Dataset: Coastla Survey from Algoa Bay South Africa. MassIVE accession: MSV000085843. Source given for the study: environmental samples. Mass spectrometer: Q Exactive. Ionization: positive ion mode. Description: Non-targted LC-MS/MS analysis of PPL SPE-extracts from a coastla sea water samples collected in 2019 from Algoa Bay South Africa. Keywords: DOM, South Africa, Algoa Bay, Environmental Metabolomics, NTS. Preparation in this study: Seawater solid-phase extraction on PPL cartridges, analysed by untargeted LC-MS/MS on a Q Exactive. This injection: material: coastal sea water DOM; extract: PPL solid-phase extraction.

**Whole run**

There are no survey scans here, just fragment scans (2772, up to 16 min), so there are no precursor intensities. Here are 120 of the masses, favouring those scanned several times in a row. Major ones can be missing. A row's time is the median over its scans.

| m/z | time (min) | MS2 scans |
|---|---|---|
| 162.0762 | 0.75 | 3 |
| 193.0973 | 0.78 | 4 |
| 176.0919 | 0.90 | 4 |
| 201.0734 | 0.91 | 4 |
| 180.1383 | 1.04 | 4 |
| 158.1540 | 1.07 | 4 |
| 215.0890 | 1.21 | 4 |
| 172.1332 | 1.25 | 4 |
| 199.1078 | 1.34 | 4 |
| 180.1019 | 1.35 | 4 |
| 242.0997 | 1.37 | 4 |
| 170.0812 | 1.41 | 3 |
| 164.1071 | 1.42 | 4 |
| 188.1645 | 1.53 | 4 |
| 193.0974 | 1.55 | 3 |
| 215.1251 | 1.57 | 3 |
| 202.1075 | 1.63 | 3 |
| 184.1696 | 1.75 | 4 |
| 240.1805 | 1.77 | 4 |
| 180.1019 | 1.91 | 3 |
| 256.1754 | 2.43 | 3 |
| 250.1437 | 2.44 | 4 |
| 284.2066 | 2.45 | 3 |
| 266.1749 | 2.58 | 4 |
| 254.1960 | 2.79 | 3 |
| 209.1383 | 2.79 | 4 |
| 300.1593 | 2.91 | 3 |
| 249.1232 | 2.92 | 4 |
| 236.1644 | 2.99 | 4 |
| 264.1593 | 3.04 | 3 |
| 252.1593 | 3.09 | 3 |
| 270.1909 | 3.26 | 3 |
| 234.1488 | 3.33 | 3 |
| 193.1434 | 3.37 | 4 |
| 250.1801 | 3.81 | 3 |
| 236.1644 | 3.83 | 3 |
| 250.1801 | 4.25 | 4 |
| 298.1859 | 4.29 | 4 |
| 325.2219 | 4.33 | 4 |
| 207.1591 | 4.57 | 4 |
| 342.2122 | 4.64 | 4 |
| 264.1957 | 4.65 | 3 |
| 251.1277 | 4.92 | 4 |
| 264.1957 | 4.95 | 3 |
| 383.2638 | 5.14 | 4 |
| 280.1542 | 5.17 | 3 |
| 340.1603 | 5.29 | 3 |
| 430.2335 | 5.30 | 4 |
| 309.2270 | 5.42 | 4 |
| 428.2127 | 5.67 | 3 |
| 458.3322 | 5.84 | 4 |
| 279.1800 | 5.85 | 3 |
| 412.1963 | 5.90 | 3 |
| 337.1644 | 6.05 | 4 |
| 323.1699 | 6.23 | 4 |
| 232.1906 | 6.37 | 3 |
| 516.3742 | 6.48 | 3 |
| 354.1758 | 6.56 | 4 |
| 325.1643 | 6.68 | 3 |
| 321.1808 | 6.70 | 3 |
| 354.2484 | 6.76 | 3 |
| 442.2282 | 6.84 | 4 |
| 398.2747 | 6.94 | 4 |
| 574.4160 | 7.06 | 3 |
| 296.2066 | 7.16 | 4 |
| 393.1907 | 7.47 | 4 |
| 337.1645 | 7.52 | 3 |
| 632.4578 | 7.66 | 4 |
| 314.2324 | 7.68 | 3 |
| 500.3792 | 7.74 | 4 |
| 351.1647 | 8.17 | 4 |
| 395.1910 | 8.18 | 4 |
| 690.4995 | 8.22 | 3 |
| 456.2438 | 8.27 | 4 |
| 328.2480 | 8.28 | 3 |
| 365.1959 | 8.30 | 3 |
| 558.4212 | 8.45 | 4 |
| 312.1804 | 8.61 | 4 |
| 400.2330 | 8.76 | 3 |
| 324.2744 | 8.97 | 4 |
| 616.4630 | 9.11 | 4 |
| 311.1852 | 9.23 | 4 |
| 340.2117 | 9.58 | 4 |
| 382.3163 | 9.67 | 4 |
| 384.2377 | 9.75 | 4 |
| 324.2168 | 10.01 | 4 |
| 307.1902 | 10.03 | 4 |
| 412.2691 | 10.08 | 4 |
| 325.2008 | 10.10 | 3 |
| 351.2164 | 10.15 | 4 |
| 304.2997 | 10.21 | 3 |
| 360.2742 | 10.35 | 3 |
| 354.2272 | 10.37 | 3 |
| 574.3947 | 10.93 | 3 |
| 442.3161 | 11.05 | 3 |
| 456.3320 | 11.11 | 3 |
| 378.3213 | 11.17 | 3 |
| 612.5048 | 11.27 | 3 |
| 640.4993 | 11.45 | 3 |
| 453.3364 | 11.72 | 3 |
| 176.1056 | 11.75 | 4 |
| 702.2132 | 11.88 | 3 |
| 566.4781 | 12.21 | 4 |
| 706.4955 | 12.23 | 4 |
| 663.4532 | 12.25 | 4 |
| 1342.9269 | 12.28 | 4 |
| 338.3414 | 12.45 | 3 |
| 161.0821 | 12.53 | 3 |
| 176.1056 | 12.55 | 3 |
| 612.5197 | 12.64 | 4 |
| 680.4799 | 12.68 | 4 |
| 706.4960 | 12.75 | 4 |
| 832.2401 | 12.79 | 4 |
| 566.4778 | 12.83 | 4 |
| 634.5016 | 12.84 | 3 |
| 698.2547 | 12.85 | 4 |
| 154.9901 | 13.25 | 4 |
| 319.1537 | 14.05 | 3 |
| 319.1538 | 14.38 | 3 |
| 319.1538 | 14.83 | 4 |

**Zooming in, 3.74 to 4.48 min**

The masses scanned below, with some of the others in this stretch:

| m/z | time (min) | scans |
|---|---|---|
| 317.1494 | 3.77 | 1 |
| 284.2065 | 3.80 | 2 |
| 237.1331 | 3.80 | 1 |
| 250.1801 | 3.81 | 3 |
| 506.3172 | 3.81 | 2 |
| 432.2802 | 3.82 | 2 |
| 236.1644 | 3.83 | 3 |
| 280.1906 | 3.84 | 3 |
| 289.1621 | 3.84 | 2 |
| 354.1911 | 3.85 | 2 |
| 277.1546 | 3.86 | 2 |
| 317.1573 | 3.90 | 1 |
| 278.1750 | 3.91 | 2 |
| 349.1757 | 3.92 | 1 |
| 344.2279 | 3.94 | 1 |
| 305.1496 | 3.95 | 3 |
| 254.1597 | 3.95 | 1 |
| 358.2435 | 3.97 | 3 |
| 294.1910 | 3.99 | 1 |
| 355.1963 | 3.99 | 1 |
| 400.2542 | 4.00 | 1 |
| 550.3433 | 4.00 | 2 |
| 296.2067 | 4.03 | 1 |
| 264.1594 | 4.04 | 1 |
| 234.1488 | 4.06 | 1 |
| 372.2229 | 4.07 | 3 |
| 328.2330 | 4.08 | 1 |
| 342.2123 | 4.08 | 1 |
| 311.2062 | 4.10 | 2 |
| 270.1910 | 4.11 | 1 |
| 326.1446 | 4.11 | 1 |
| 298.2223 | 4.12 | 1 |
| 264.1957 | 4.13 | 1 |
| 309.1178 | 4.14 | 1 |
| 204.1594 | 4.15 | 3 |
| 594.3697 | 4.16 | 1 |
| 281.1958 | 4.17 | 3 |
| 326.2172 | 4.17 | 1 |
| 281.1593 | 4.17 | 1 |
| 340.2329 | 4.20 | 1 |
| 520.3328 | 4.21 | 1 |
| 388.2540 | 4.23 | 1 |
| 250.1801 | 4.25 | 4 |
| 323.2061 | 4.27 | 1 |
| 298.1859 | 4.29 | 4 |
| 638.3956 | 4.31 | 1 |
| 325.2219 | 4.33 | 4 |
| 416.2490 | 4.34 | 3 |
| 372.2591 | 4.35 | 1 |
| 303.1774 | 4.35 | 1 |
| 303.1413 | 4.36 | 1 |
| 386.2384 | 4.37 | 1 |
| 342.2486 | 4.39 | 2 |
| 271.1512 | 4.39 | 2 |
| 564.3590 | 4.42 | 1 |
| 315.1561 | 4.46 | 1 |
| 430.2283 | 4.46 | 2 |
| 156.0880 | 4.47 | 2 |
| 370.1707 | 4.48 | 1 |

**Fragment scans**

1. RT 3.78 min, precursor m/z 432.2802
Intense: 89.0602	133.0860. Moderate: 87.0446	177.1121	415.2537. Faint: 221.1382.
[M+NH4]+ of C18H38O10, probably Nonaethylene glycol, OCCOCCOCCOCCOCCOCCOCCOCCOCCO. Class: Organooxygen compounds.
Peaks: 87.0446: C4H7O2+; 89.0602: C4H9O2+ (piece *CCOCCO); 177.1121: C8H17O4+ (piece *CCOCCOCCOCCO); 415.2537: C18H39O10+
Candidates for C18H38O10 [M+NH4]+, with the chance of each: Nonaethylene glycol, OCCOCCOCCOCCOCCOCCOCCOCCOCCO (0.88); something else (0.12)

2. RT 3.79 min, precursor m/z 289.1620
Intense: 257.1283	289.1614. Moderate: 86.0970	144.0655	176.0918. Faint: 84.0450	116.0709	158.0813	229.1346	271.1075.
Best ion formula, uncertain: C10H21N6O4+. A better scan would help confirm this.

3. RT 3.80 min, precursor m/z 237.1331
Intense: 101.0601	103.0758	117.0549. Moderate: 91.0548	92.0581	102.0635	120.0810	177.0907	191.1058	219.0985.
C10H21O6+; most likely C10H20O6 as [M+H]+. No structure assigned. Class: Carboxylic acids and derivatives.
Peaks: 91.0548: C7H7+; 101.0601: C5H9O2+; 103.0758: C5H11O2+; 117.0549: C5H9O3+
Candidates for C10H20O6 [M+H]+, with the chance of each: methyl 2-[2-[2-(2-methoxyethoxy)ethoxy]ethoxy]acetate, COCCOCCOCCOCC(=O)OC (0.39); 2-[2-(2-methoxyethoxy)ethoxy]ethyl 2-methoxyacetate, COCCOCCOCCOC(=O)COC (0.24); something else (0.37)

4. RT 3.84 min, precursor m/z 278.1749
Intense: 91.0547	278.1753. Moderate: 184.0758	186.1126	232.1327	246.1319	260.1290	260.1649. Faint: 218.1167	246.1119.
Ion formula C16H24NO3+; adduct and structure open.
Peaks: 91.0547: C7H7+; 186.1126: C9H16NO3+; 232.1327: C14H18NO2+; 260.1649: C16H22NO2+; 278.1753: precursor

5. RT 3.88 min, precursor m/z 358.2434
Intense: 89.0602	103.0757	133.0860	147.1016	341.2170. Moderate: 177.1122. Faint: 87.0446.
[M+NH4]+ of C15H32O8, probably COCCOCCOCCOCCOCCOCCOCCO. Class: Organooxygen compounds.
Peaks: 89.0602: C4H9O2+; 103.0757: C5H11O2+ (piece *CCOCCOC); 147.1016: C7H15O3+ (piece *CCOCCOCCOC); 177.1122: C8H17O4+; 341.2170: C15H33O8+
Candidates for C15H32O8 [M+NH4]+, with the chance of each: COCCOCCOCCOCCOCCOCCOCCO (0.76); something else (0.24)

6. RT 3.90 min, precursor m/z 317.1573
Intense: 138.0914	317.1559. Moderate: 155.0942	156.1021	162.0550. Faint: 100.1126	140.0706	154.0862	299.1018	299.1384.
Ion formula C13H26NaO7+; adduct and structure open. Another ion of the same compound would help confirm this.

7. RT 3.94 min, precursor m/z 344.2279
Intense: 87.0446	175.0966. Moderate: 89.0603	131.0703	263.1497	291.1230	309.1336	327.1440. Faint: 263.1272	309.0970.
Tentatively heptaethylene glycol, OCCOCCOCCOCCOCCOCCOCCO (C14H30O8, [M+NH4]+).
Peaks: 87.0446: C4H7O2+; 89.0603: C4H9O2+; 131.0703: C6H11O3+; 175.0966: C8H15O4+; 263.1497: C12H23O6+
Candidates for C14H30O8 [M+NH4]+, with the chance of each: heptaethylene glycol, OCCOCCOCCOCCOCCOCCOCCO (0.56); something else (0.44)

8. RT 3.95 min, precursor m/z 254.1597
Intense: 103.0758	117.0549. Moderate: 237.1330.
Ion formula C10H24NO6+; adduct and structure open.
Peaks: 103.0758: C5H11O2+; 117.0549: C5H9O3+; 237.1330: C10H21O6+

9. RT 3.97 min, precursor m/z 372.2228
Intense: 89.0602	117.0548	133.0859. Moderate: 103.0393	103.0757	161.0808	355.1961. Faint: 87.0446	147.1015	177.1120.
[M+NH4]+ of C15H30O9, probably COC(=O)COCCOCCOCCOCCOCCOCCO.
Peaks: 89.0602: C4H9O2+ (piece *CCOCCO); 103.0393: C4H7O3+; 103.0757: C5H11O2+; 117.0548: C5H9O3+; 161.0808: C7H13O4+; 177.1120: C8H17O4+ (piece *CCOCCOCCOCCO); 355.1961: C15H31O9+
Candidates for C15H30O9 [M+NH4]+, with the chance of each: COC(=O)COCCOCCOCCOCCOCCOCCO (0.73); O=C(O)CCOCCOCCOCCOCCOCCOCCO (0.05); something else (0.22)

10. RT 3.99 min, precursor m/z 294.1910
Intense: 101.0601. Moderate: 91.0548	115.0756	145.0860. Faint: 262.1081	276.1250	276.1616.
C13H28NO6+; most likely C13H24O6 as [M+NH4]+. No structure assigned.
Peaks: 91.0548: C7H7+; 101.0601: C5H9O2+; 115.0756: C6H11O2+

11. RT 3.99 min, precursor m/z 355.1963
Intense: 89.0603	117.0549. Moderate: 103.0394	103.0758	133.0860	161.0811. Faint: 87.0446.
Comes out with scan 9, and the two masses fit one molecule, C15H30O9, as [M+NH4]+ there and [M+H]+ here. Tentatively COC(=O)COCCOCCOCCOCCOCCOCCO (C15H30O9, [M+H]+). Class: Carboxylic acids and derivatives.
Peaks: 89.0603: C4H9O2+; 103.0394: C4H7O3+; 103.0758: C5H11O2+; 117.0549: C5H9O3+; 161.0811: C7H13O4+
Candidates for C15H30O9 [M+H]+, with the chance of each: COC(=O)COCCOCCOCCOCCOCCOCCO (0.62); something else (0.38)

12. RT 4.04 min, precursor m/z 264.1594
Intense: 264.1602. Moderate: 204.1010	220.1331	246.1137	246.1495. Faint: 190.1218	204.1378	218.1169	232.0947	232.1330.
Ion formula C15H22NO3+; adduct and structure open.
Peaks: 190.1218: C12H16NO+; 204.1378: C13H18NO+; 218.1169: C13H16NO2+; 220.1331: C13H18NO2+; 232.1330: C14H18NO2+; 246.1495: C15H20NO2+; 264.1602: precursor

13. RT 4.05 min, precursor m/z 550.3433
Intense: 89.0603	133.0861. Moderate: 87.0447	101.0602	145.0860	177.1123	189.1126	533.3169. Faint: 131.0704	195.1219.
Tentatively OCCOCCOCCOCC(COCCOCCO)(COCCOCCO)COCCOCCO or a related isomer (C23H48O13, [M+NH4]+).
Peaks: 87.0447: C4H7O2+; 89.0603: C4H9O2+; 101.0602: C5H9O2+; 177.1123: C8H17O4+; 189.1126: C9H17O4+; 195.1219: C8H19O5+; 533.3169: C23H49O13+

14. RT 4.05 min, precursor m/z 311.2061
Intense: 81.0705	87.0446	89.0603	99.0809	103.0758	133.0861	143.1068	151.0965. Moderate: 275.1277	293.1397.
C14H31O7+; most likely C14H30O7 as [M+H]+. No structure assigned.
Peaks: 81.0705: C6H9+; 87.0446: C4H7O2+; 89.0603: C4H9O2+; 99.0809: C6H11O+; 103.0758: C5H11O2+; 143.1068: C8H15O2+; 151.0965: C6H15O4+

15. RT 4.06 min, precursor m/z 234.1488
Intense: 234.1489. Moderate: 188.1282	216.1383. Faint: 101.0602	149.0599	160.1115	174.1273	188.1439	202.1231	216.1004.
Ion formula C14H20NO2+; adduct and structure open.
Peaks: 101.0602: C5H9O2+; 149.0599: C9H9O2+; 160.1115: C11H14N+; 174.1273: C12H16N+; 188.1439: C13H18N+; 202.1231: C13H16NO+; 216.1383: C14H18NO+; 234.1489: precursor

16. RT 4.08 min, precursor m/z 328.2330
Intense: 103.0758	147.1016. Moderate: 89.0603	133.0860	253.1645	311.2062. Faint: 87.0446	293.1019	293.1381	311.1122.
Appears at about the same time as scan 14, and together they fit one molecule, C14H30O7, as [M+H]+ there and [M+NH4]+ here. Tentatively COCCOCCOCCOCCOCCOCCOC or a related isomer (C14H30O7, [M+NH4]+).
Peaks: 89.0603: C4H9O2+; 103.0758: C5H11O2+; 147.1016: C7H15O3+; 253.1645: C11H25O6+; 311.2062: C14H31O7+
Candidates for C14H30O7 [M+NH4]+, with the chance of each: COCCOCCOCCOCCOCCOCCOC (0.32); COCCOCCOCCOCCCOCCOCCO (0.06); OCCOCCOCCCOCCCOCCOCCO (0.05); something else (0.57)

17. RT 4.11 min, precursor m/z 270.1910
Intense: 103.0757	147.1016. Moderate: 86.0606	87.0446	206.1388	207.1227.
C11H28NO6+; most likely C11H24O6 as [M+NH4]+. No structure assigned.
Peaks: 87.0446: C4H7O2+; 103.0757: C5H11O2+; 147.1016: C7H15O3+; 206.1388: C9H20NO4+; 207.1227: C9H19O5+
Candidates for C11H24O6 [M+NH4]+, with the chance of each: 1,1-dimethoxy-2-[2-[2-(2-methoxyethoxy)ethoxy]ethoxy]ethane, COCCOCCOCCOCC(OC)OC (0.33); 2,5,8,11,14-Pentaoxahexadecan-16-ol, COCCOCCOCCOCCOCCO (0.31); something else (0.36)

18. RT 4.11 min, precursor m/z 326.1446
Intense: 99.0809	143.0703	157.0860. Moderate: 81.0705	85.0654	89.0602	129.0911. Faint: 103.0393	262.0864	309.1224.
Tentatively 2-[2,2-bis(carboxymethoxymethyl)butoxy]acetic acid, CCC(COCC(=O)O)(COCC(=O)O)COCC(=O)O or a related isomer (C12H20O9, [M+NH4]+).
Peaks: 81.0705: C6H9+; 85.0654: C5H9O+; 89.0602: C4H9O2+; 99.0809: C6H11O+; 129.0911: C7H13O2+; 143.0703: C7H11O3+; 157.0860: C8H13O3+
Candidates for C12H20O9 [M+NH4]+, with the chance of each: 2-[2,2-bis(carboxymethoxymethyl)butoxy]acetic acid, CCC(COCC(=O)O)(COCC(=O)O)COCC(=O)O (0.14); 2,2-bis[(2-hydroxyacetyl)oxymethyl]butyl 2-hydroxyacetate, CCC(COC(=O)CO)(COC(=O)CO)COC(=O)CO (0.05); something else (0.81)

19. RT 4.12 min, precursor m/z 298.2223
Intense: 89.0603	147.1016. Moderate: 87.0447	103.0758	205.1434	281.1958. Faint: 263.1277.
C13H32NO6+; most likely C13H28O6 as [M+NH4]+. No structure assigned.
Peaks: 87.0447: C4H7O2+; 89.0603: C4H9O2+; 103.0758: C5H11O2+; 147.1016: C7H15O3+; 205.1434: C10H21O4+; 281.1958: C13H29O6+
Candidates for C13H28O6 [M+NH4]+, with the chance of each: OCCCOCCCOCCCOCCOCCO (in silico) (0.09); OCCCOCC(COCCCO)COCCCO (0.03); COCCOCCCOCCOCCOCCOC (in silico) (0.03); OCCCOCCCOCCOCCOCCCO (in silico) (0.03); something else (0.82)

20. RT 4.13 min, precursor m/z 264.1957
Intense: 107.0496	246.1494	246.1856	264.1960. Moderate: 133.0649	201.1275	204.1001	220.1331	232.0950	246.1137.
[M+H]+ of C16H25NO2, probably Desvenlafaxine, CN(C)CC(c1ccc(O)cc1)C1(O)CCCCC1. Class: Organooxygen compounds.
Peaks: 107.0496: C7H7O+; 133.0649: C9H9O+; 201.1275: C14H17O+; 220.1331: C13H18NO2+; 246.1856: C16H24NO+; 264.1960: precursor
Candidates for C16H25NO2 [M+H]+, with the chance of each: Desvenlafaxine, CN(C)CC(c1ccc(O)cc1)C1(O)CCCCC1 (0.71); something else (0.29)

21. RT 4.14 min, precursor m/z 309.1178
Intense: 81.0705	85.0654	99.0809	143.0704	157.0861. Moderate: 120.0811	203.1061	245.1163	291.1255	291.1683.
Elutes with scan 18, and the two masses fit one molecule, C12H20O9, as [M+NH4]+ there and [M+H]+ here. From this scan alone: Low-mass fragments fit 157.0861 C8H13O3+, 143.0704 C7H11O3+, 120.0811 C8H10N+, 99.0809 C6H11O+. Tentative formulas, best first: C12H21O9+ 0.41.

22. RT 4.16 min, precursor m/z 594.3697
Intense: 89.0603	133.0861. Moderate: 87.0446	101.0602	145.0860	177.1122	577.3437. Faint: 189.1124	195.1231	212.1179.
C25H56NO14+; most likely C25H52O14 as [M+NH4]+. No structure assigned.
Peaks: 87.0446: C4H7O2+; 89.0603: C4H9O2+; 101.0602: C5H9O2+; 177.1122: C8H17O4+; 195.1231: C8H19O5+; 577.3437: C25H53O14+
Candidates for C25H52O14 [M+NH4]+, with the chance of each: OCCOCCOCCOCCOCCOCCOCC(O)COCCOCCOCCOCCOCCO (in silico) (0.07); OCCOCCOCCOCCOCCOCCOCCOCCOCCOCCOCCOCC(O)CO (in silico) (0.05); COC(O)COCCOCCOCCOCCOCCOCCOCCOCCOCCOCCOCCO (0.04); OCCOCCOCCOCCOCCOCCOCCOCC(O)COCCOCCOCCOCCO (in silico) (0.03); something else (0.81)

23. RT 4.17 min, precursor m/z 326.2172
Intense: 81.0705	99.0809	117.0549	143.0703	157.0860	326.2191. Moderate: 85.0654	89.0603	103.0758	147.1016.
C14H32NO7+; most likely C14H28O7 as [M+NH4]+. No structure assigned. A better scan would help confirm this.
Peaks: 81.0705: C6H9+; 85.0654: C5H9O+; 89.0603: C4H9O2+; 99.0809: C6H11O+; 103.0758: C5H11O2+; 117.0549: C5H9O3+; 143.0703: C7H11O3+; 147.1016: C7H15O3+; 157.0860: C8H13O3+; 326.2191: precursor
Candidates for C14H28O7 [M+NH4]+, with the chance of each: CCOC(=O)CCOCCOCCOCCOCCOC (0.13); something else (0.87)

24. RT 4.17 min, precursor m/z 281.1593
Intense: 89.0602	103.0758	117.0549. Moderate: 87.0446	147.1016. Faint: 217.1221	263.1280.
C12H25O7+; most likely C12H24O7 as [M+H]+. No structure assigned.
Peaks: 87.0446: C4H7O2+; 89.0602: C4H9O2+; 103.0758: C5H11O2+; 117.0549: C5H9O3+; 147.1016: C7H15O3+
Candidates for C12H24O7 [M+H]+, with the chance of each: COCCOCCOCCOCCOCC(=O)OC (0.47); COCCOCCOCCOCCOC(=O)COC (0.04); something else (0.49)

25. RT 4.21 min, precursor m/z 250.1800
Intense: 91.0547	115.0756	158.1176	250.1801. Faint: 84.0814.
C15H24NO2+; most likely C15H24NO2 as [M]+. No structure assigned.
Peaks: 91.0547: C7H7+; 115.0756: C6H11O2+; 158.1176: C8H16NO2+; 250.1801: precursor
Candidates for C15H24NO2 [M]+, with the chance of each: COC(=O)CCCC[N+](C)(C)Cc1ccccc1 (in silico) (0.08); C[N+](C)(CCCCCC(=O)O)Cc1ccccc1 (in silico) (0.03); benzyl-dimethyl-(3-propanoyloxypropyl)azanium, CCC(=O)OCCC[N+](C)(C)Cc1ccccc1 (0.03); something else (0.86)

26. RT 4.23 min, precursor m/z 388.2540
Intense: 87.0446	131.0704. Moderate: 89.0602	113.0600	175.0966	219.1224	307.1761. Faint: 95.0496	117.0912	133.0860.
Tentatively Octaethylene glycol, OCCOCCOCCOCCOCCOCCOCCOCCO (C16H34O9, [M+NH4]+).
Peaks: 87.0446: C4H7O2+; 89.0602: C4H9O2+; 113.0600: C6H9O2+; 131.0704: C6H11O3+; 175.0966: C8H15O4+; 307.1761: C14H27O7+
Candidates for C16H34O9 [M+NH4]+, with the chance of each: Octaethylene glycol, OCCOCCOCCOCCOCCOCCOCCOCCO (0.66); something else (0.34)

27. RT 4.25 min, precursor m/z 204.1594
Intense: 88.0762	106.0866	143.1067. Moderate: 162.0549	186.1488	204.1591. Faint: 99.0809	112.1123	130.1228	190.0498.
Tentatively N,N-bis(2-hydroxyethyl)hexanamide, CCCCCC(=O)N(CCO)CCO (C10H21NO3, [M+H]+). Class: Fatty Acyls.
Peaks: 88.0762: C4H10NO+; 99.0809: C6H11O+; 106.0866: C4H12NO2+; 112.1123: C7H14N+; 143.1067: C8H15O2+; 186.1488: C10H20NO2+; 204.1591: precursor
Candidates for C10H21NO3 [M+H]+, with the chance of each: N,N-bis(2-hydroxyethyl)hexanamide, CCCCCC(=O)N(CCO)CCO (0.52); something else (0.48)

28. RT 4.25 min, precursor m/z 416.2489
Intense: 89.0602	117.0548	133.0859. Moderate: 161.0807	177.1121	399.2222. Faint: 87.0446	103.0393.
Tentatively COC(=O)COCCOCCOCCOCCOCCOCCOCCO or a related isomer (C17H34O10, [M+NH4]+). Class: Carboxylic acids and derivatives.
Peaks: 89.0602: C4H9O2+; 117.0548: C5H9O3+; 161.0807: C7H13O4+; 177.1121: C8H17O4+; 399.2222: C17H35O10+
Candidates for C17H34O10 [M+NH4]+, with the chance of each: COC(=O)COCCOCCOCCOCCOCCOCCOCCO (0.38); something else (0.62)

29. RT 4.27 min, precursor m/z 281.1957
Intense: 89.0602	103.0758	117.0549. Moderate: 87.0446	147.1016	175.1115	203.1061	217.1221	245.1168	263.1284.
Comes out with scan 19, and together they fit one molecule, C13H28O6, as [M+NH4]+ there and [M+H]+ here. So this ion is probably C13H29O6+.
Peaks: 87.0446: C4H7O2+; 89.0602: C4H9O2+; 103.0758: C5H11O2+; 117.0549: C5H9O3+; 147.1016: C7H15O3+

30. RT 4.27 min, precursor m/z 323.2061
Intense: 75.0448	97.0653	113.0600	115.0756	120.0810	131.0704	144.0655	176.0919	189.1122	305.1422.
Low-mass fragments fit 144.0655 C6H10NO3+, 131.0704 C6H11O3+, 120.0810 C8H10N+, 115.0756 C6H11O2+, 113.0600 C6H9O2+, 97.0653 C6H9O+. Commonly read as 120.0810 (phenylalanine immonium), though other structures fit.

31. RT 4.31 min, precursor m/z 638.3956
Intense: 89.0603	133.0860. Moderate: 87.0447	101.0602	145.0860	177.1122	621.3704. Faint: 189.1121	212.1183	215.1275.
C27H60NO15+; most likely C27H56O15 as [M+NH4]+. No structure assigned. Class: Glycerolipids.
Peaks: 87.0447: C4H7O2+; 89.0603: C4H9O2+; 101.0602: C5H9O2+; 177.1122: C8H17O4+; 621.3704: C27H57O15+
Candidates for C27H56O15 [M+NH4]+, with the chance of each: OCCOCCOCCOCCOCCOCCOCCOCCOCCOCCOCCOCOCCOCCO (0.11); OCCOCCOCCOCCOCCOCCOCC(O)COCCOCCOCCOCCOCCOCCO (in silico) (0.10); something else (0.79)

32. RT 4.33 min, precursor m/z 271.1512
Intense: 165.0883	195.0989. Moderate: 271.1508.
Best ion formula, uncertain: C10H19N6O3+. Another ion of the same compound would help confirm this.
Peaks: 165.0883: C6H9N6+; 195.0989: C7H11N6O+; 271.1508: precursor

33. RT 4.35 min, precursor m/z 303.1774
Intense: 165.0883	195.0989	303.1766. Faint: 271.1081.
[M]+ of C11H23N6O4; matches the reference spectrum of C(OC)N(COC)c1nc(N)nc(N(COC)COC)[nH+]1. Class: Organoheterocyclic compounds.
Peaks: 165.0883: C6H9N6+; 303.1766: precursor

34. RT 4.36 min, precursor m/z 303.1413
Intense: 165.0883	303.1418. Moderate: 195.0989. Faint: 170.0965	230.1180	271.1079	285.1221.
C12H24NaO7+; most likely C12H24O7 as [M+Na]+. No structure assigned. Another ion of the same compound would help confirm this.
Peaks: 165.0883: C8H14NaO2+; 195.0989: C9H16NaO3+; 303.1418: precursor

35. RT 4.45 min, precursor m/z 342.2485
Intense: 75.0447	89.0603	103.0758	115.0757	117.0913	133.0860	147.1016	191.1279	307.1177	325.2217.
C15H36NO7+; most likely C15H32O7 as [M+NH4]+. No structure assigned.
Peaks: 75.0447: C3H7O2+; 89.0603: C4H9O2+; 103.0758: C5H11O2+; 115.0757: C6H11O2+; 117.0913: C6H13O2+; 147.1016: C7H15O3+; 325.2217: C15H33O7+

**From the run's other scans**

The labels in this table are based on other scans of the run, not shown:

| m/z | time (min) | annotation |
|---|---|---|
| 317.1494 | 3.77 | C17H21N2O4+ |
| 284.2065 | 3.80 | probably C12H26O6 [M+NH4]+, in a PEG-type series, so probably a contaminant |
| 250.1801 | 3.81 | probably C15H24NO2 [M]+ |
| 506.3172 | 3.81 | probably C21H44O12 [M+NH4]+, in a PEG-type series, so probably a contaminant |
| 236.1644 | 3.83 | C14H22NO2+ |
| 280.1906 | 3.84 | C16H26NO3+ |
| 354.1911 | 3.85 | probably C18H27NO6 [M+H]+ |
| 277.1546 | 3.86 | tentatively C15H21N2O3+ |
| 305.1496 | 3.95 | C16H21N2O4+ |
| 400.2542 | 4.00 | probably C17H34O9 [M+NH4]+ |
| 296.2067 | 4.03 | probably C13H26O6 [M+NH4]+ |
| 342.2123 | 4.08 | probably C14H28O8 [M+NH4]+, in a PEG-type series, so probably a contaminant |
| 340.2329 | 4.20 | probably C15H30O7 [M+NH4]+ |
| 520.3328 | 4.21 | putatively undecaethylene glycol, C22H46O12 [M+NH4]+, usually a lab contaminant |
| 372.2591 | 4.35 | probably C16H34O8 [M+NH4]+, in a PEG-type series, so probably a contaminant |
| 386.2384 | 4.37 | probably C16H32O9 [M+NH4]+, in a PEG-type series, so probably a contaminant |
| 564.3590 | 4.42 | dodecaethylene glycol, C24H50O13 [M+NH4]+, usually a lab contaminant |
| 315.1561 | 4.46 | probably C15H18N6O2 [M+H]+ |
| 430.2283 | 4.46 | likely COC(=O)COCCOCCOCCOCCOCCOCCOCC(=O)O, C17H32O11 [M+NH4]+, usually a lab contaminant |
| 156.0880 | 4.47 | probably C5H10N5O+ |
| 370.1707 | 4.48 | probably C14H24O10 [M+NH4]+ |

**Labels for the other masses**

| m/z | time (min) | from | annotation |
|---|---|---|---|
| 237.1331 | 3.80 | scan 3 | probably C10H20O6 [M+H]+ |
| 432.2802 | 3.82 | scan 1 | likely Nonaethylene glycol, C18H38O10 [M+NH4]+, usually a lab contaminant |
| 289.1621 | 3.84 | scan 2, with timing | tentatively C10H21N6O4+, though it may just be [M+Na]+ of the molecule that gives 284.2065 (C12H26O6) |
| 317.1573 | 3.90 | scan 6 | probably C13H26NaO7+ |
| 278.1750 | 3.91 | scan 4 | C16H24NO3+ |
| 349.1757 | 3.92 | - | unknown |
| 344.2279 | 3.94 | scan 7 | tentatively heptaethylene glycol, C14H30O8 [M+NH4]+, usually a lab contaminant |
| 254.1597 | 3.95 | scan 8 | C10H24NO6+, in a PEG-type series, so probably a contaminant |
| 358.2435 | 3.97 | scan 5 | likely COCCOCCOCCOCCOCCOCCOCCO, C15H32O8 [M+NH4]+, usually a lab contaminant |
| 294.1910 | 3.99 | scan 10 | probably C13H24O6 [M+NH4]+ |
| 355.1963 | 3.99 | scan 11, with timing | probably [M+H]+ of the molecule that gives 372.2229 (likely COC(=O)COCCOCCOCCOCCOCCOCCO), usually a lab contaminant |
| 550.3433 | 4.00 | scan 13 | tentatively OCCOCCOCCOCC(COCCOCCO)(COCCOCCO)COCCOCCO or an isomer, C23H48O13 [M+NH4]+, usually a lab contaminant |
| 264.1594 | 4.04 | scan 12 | C15H22NO3+ |
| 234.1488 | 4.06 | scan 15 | C14H20NO2+ |
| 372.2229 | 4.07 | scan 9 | likely COC(=O)COCCOCCOCCOCCOCCOCCO, C15H30O9 [M+NH4]+, usually a lab contaminant |
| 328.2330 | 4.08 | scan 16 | tentatively COCCOCCOCCOCCOCCOCCOC or an isomer, C14H30O7 [M+NH4]+, usually a lab contaminant |
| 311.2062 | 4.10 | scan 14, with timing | probably [M+H]+ of the molecule that gives 328.2330 (tentatively COCCOCCOCCOCCOCCOCCOC or an isomer), usually a lab contaminant |
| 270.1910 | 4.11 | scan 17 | probably C11H24O6 [M+NH4]+ |
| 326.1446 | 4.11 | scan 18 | tentatively 2-[2,2-bis(carboxymethoxymethyl)butoxy]acetic acid or an isomer, C12H20O9 [M+NH4]+ |
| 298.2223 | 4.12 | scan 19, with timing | probably [M+NH4]+ of the molecule that gives 281.1958 (C13H28O6) |
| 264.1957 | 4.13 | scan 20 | likely Desvenlafaxine, C16H25NO2 [M+H]+ |
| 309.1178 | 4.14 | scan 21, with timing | probably [M+H]+ of the molecule that gives 326.1446 (C12H20O9) |
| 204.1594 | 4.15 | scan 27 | tentatively N,N-bis(2-hydroxyethyl)hexanamide, C10H21NO3 [M+H]+, usually a lab contaminant |
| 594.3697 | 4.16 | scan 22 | probably C25H52O14 [M+NH4]+, in a PEG-type series, so probably a contaminant |
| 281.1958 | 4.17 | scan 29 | probably C13H28O6 [M+H]+ |
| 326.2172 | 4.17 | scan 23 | probably C14H28O7 [M+NH4]+ |
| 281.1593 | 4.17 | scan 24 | probably C12H24O7 [M+H]+ |
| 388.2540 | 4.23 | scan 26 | tentatively Octaethylene glycol, C16H34O9 [M+NH4]+, usually a lab contaminant |
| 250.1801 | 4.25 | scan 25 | probably C15H24NO2 [M]+ |
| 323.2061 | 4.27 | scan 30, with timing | probably [M+H]+ of the molecule that gives 340.2329 (C15H30O7) |
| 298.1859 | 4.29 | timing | probably [M+NH4]+ of the molecule that gives 303.1413 (C12H24O7) |
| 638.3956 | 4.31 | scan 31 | probably C27H56O15 [M+NH4]+, in a PEG-type series, so probably a contaminant |
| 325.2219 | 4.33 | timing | probably [M+H]+ of the molecule that gives 342.2486 (C15H32O7) |
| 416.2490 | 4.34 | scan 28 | tentatively COC(=O)COCCOCCOCCOCCOCCOCCOCCO or an isomer, C17H34O10 [M+NH4]+, usually a lab contaminant |
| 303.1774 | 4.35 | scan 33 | putatively COCN(COC)c1nc(N)nc(N(COC)COC)[nH+]1, C11H23N6O4 [M]+, usually a lab contaminant |
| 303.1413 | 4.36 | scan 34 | probably C12H24O7 [M+Na]+ |
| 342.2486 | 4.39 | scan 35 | probably C15H32O7 [M+NH4]+ |
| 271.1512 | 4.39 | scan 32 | tentatively C10H19N6O3+ |

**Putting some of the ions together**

- At 4.07 min, 2 masses probably come from one molecule, likely COC(=O)COCCOCCOCCOCCOCCOCCO (C15H30O9), usually a lab contaminant: 372.2229 [M+NH4]+ and 355.1963 [M+H]+.
- At 4.08 min, 2 masses probably come from one molecule, tentatively COCCOCCOCCOCCOCCOCCOC or an isomer (C14H30O7), usually a lab contaminant: 328.2330 [M+NH4]+ and 311.2062 [M+H]+.
- At 4.11 min, 2 masses probably come from one molecule, tentatively 2-[2,2-bis(carboxymethoxymethyl)butoxy]acetic acid or an isomer (C12H20O9): 326.1446 [M+NH4]+ and 309.1178 [M+H]+.
- At 4.17 min, 2 masses probably come from one molecule, C13H28O6: 281.1958 [M+H]+ and 298.2223 [M+NH4]+.
- At 4.20 min, 2 masses probably come from one molecule, C15H30O7: 340.2329 [M+NH4]+ and 323.2061 [M+H]+.
- At 4.36 min, 2 masses probably come from one molecule, C12H24O7: 303.1413 [M+Na]+ and 298.1859 [M+NH4]+.
- At 4.39 min, 2 masses probably come from one molecule, C15H32O7: 342.2486 [M+NH4]+ and 325.2219 [M+H]+.